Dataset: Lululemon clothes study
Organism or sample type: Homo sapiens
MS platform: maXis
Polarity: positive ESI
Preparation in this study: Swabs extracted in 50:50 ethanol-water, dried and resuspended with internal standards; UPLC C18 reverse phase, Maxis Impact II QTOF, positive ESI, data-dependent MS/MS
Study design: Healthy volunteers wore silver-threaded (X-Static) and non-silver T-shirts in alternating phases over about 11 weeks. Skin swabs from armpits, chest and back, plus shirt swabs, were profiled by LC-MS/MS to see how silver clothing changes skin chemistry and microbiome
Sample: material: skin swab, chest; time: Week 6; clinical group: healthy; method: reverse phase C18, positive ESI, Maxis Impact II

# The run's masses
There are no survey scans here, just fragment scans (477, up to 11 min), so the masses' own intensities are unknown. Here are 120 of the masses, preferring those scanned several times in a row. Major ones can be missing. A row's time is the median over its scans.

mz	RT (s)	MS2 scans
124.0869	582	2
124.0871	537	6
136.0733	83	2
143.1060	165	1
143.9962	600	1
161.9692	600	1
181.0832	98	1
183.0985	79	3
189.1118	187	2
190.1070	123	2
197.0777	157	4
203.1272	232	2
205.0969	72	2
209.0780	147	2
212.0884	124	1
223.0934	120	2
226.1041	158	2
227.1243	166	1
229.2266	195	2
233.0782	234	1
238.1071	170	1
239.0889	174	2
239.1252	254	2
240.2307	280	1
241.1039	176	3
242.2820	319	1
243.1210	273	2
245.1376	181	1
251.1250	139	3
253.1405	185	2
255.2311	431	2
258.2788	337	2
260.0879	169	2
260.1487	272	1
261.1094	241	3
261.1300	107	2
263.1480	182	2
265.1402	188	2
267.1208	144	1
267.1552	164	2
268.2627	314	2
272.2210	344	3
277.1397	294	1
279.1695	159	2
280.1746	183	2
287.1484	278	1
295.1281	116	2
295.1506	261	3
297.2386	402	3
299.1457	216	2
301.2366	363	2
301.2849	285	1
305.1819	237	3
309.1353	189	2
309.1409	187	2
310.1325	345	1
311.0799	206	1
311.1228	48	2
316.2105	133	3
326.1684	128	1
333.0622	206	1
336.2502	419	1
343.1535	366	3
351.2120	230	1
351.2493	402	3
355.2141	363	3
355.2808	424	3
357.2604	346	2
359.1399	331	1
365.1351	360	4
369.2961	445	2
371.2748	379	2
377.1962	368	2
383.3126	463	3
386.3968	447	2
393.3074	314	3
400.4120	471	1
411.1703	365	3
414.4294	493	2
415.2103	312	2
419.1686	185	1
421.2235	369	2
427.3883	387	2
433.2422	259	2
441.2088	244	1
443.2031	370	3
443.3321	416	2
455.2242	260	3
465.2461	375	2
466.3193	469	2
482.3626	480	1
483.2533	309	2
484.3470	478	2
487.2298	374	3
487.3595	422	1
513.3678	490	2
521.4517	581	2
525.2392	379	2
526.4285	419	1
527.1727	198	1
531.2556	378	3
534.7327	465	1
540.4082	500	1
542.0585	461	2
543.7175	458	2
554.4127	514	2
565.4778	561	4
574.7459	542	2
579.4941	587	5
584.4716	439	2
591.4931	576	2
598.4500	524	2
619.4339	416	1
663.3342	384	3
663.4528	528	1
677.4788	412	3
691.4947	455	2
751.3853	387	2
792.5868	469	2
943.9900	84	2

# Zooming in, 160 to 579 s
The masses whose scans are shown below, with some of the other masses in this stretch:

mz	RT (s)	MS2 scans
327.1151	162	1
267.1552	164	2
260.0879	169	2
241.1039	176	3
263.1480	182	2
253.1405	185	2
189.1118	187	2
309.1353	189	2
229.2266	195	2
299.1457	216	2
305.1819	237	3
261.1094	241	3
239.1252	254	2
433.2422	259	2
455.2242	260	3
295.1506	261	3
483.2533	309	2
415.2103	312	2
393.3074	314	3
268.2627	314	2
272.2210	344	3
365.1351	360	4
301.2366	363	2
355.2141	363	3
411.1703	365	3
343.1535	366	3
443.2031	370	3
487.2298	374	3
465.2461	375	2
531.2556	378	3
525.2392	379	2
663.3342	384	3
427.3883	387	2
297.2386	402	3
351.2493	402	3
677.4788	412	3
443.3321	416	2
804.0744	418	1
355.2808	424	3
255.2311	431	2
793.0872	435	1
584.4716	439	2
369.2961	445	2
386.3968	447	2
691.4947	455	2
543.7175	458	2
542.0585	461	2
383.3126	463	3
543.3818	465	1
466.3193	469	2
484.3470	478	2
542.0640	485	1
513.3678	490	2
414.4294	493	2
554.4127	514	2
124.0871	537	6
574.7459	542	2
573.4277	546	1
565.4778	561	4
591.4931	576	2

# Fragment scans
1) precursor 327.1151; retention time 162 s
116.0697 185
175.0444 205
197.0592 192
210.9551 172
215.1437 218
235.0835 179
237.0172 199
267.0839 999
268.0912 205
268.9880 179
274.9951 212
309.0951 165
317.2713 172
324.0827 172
Formula candidates: C18H19N2O2S+, score 0.15. Fragments with one fitting formula: 116.0697 C5H10NO2+.

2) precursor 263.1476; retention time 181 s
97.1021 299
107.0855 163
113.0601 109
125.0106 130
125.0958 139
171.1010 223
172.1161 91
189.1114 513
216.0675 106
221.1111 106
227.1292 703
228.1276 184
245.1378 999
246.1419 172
Best ion formula, uncertain: C12H23O6+.

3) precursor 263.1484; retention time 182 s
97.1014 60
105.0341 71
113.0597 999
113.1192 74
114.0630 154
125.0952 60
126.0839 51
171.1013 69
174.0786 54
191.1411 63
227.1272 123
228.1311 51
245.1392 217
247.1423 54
C12H23O6+; most likely C12H22O6 as [M+H]+. No structure assigned.
Candidates for C12H22O6 [M+H]+, with the chance of each:
- C=C(C)C(=O)OCCOCCOCCOCCO, p=15%
- CC(=O)CCCC(=O)OCCOCCOCCO (in silico), p=4%
- CC=CC(=O)OCCOCCOCCOCCO, p=4%
- O=C(OCCOCCOCCOCCO)C1CC1 (in silico), p=3%
- something else, p=74%

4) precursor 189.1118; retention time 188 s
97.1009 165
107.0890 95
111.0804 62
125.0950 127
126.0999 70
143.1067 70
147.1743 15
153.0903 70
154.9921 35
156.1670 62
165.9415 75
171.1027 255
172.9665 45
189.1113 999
C9H16O4, [M+H]+: Azelaic acid or an isomer (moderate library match). O=C(O)CCCCCCCC(=O)O Shorthand FA 9:1;O2.

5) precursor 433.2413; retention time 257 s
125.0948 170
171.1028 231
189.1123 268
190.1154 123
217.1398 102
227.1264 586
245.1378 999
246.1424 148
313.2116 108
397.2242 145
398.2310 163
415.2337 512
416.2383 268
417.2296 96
Best ion formula, uncertain: C21H37O9+.

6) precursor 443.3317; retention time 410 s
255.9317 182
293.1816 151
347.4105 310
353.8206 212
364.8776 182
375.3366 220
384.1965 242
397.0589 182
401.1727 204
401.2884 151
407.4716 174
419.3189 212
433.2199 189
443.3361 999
The ion is C23H48NaO6+. Another ion of the same compound would help confirm this. Some main peaks are unassigned, so the spectrum may be mixed.

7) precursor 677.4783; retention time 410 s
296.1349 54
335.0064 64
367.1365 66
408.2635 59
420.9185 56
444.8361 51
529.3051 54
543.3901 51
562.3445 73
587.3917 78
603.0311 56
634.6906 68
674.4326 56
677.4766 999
The ion is C34H70NaO11+. Another ion of the same compound would help confirm this.

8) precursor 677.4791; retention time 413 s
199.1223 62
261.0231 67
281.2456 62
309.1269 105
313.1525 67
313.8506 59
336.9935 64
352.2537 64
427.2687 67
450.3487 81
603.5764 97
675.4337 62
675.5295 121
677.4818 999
Best ion formula, uncertain: C34H70NaO11+. Another ion of the same compound would help confirm this.

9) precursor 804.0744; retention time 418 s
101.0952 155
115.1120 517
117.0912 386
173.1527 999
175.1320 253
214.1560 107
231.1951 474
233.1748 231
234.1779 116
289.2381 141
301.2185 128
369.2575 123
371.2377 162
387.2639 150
No confident match or formula.

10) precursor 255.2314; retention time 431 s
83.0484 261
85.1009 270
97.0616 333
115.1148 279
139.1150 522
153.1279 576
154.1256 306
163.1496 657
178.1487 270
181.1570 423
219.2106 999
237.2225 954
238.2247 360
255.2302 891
The ion is C16H31O2+. Some main peaks are unassigned, so the spectrum may be mixed.

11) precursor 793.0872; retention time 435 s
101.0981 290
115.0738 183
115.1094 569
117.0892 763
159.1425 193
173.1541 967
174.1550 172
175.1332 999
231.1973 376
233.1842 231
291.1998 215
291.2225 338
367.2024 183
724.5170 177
Unassigned.

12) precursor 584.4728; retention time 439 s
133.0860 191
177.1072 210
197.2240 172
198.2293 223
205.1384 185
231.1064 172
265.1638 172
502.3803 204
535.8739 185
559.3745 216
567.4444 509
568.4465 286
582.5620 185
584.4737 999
Best ion formula, uncertain: C30H66NO9+. This scan alone may not settle the call. Some main peaks are unassigned, so the spectrum may be mixed.

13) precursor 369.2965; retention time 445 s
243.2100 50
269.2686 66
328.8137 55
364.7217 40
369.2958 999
Best ion formula, uncertain: C20H42NaO4+. Another ion of the same compound would help confirm this.

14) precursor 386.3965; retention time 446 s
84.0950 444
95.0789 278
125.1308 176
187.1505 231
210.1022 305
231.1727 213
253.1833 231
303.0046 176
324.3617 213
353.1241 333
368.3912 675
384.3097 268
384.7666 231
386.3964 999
Best ion formula, uncertain: C24H52NO2+. This scan alone may not settle the call.

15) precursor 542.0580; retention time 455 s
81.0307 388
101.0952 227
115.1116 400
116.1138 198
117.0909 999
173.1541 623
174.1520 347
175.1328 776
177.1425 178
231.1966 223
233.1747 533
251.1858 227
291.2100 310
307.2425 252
No confident match or formula.

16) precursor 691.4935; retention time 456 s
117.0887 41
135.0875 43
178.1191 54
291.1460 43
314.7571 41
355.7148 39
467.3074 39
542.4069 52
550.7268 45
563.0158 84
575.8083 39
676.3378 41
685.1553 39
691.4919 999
Best ion formula, uncertain: C35H72NaO11+. Another ion of the same compound would help confirm this.

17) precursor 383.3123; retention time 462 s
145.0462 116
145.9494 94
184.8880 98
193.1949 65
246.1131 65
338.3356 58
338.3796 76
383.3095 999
Best ion formula, uncertain: C21H44NaO4+. Another ion of the same compound would help confirm this.

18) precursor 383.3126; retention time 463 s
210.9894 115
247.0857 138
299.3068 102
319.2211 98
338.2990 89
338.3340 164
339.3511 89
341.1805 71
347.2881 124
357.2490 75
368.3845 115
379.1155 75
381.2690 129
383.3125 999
Best ion formula, uncertain: C21H44NaO4+. Another ion of the same compound would help confirm this.

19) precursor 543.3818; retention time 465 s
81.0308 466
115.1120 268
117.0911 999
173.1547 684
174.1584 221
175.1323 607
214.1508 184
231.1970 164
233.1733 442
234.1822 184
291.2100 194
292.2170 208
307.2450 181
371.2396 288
Formula candidates: C29H55N2O5S+, score 0.12.

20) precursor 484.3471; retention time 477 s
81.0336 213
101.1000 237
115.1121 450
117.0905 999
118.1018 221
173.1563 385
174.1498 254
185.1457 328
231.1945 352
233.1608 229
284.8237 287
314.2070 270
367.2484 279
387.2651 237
Best ion formula, uncertain: C23H50NO9+. This scan alone may not settle the call.

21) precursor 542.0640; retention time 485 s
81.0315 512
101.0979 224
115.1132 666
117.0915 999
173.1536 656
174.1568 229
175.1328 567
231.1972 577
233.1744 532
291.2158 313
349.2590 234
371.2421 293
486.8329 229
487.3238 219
Fragments with one fitting formula: 101.0979 C6H13O+.

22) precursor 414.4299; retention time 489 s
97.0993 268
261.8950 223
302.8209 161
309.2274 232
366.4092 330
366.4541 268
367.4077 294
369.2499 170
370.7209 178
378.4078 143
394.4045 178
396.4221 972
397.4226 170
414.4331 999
Best ion formula, uncertain: C26H56NO2+.

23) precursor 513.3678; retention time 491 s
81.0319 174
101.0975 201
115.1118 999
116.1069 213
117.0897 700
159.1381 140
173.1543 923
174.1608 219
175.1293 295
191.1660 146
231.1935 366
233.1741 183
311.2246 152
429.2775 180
Formula candidates: C31H49N2O4+, score 0.32. Fragments with one fitting formula: 174.1608 C8H20N3O+.

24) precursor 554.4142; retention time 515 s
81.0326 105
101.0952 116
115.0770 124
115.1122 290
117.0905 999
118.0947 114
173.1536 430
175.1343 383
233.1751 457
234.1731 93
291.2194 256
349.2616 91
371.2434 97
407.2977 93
Formula candidates: C30H56N3O6+, score 0.14. Fragments with one fitting formula: 115.0770 C6H11O2+.

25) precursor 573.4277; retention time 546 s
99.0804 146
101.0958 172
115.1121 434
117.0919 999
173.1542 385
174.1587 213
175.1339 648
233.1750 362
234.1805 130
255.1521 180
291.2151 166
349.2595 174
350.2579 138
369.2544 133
Fragments with one fitting formula: 174.1587 C8H20N3O+.

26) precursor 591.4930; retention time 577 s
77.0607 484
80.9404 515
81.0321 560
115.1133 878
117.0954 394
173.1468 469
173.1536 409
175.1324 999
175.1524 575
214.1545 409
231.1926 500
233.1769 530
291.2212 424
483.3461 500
Fragments with one fitting formula: 77.0607 C3H9O2+.

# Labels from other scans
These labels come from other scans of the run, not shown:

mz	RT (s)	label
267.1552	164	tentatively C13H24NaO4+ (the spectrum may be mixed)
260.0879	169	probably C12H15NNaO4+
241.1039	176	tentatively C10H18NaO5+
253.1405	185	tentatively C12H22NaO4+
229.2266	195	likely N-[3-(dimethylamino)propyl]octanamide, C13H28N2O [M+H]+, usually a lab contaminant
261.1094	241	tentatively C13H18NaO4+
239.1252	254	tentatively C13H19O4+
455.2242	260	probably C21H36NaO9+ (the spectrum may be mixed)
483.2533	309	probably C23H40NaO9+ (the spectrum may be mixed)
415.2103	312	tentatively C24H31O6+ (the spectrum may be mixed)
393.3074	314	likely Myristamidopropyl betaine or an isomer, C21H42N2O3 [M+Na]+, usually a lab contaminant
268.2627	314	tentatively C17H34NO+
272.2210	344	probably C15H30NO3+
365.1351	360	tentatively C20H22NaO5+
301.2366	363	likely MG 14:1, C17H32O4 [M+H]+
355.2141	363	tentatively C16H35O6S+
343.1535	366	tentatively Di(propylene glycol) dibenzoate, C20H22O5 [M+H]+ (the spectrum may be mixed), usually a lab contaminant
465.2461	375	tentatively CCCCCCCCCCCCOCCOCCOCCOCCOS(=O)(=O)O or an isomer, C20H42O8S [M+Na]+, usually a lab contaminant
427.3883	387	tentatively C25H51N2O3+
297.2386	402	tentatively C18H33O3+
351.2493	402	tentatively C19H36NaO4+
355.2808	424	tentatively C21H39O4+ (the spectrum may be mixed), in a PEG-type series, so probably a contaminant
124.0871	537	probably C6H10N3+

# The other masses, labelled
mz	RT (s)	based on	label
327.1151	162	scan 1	unassigned
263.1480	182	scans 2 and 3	probably C12H22O6 [M+H]+
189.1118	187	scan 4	tentatively Azelaic acid or an isomer, C9H16O4 [M+H]+
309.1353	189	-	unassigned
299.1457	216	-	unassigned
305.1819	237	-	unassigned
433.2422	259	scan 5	tentatively C21H37O9+
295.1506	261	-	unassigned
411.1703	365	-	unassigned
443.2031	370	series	probably an ethoxylated polymer, in a series 44.026 Da apart in neutral mass
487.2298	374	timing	probably [M+2Na-H]+ of the molecule that gives 465.2461 (tentatively CCCCCCCCCCCCOCCOCCOCCOCCOS(=O)(=O)O or an isomer), usually a lab contaminant
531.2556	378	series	probably an ethoxylated polymer, in a series 44.026 Da apart in neutral mass
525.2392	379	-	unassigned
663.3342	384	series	probably an ethoxylated polymer, in a series 44.026 Da apart in neutral mass
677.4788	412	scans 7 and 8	probably C34H70NaO11+
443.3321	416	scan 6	probably C23H48NaO6+ (the spectrum may be mixed), in a PEG-type series, so probably a contaminant
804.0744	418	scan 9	unassigned
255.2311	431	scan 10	probably C16H31O2+ (the spectrum may be mixed)
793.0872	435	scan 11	unassigned
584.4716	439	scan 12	tentatively C30H66NO9+ (the spectrum may be mixed)
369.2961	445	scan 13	tentatively C20H42NaO4+
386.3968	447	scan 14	tentatively C24H52NO2+
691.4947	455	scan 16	tentatively C35H72NaO11+
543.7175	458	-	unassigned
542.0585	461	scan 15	unassigned
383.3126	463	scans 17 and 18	tentatively C21H44NaO4+
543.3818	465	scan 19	unassigned
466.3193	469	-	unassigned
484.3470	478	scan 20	tentatively C23H50NO9+
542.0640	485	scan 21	unassigned
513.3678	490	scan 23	unassigned
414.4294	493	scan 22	tentatively C26H56NO2+
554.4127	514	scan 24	unassigned
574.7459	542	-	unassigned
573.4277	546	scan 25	unassigned
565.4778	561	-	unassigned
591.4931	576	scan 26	unassigned

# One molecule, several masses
- At 375 s, 2 masses probably come from one molecule, tentatively CCCCCCCCCCCCOCCOCCOCCOCCOS(=O)(=O)O or an isomer (C20H42O8S), usually a lab contaminant: 465.2461 [M+Na]+ and 487.2298 [M+2Na-H]+.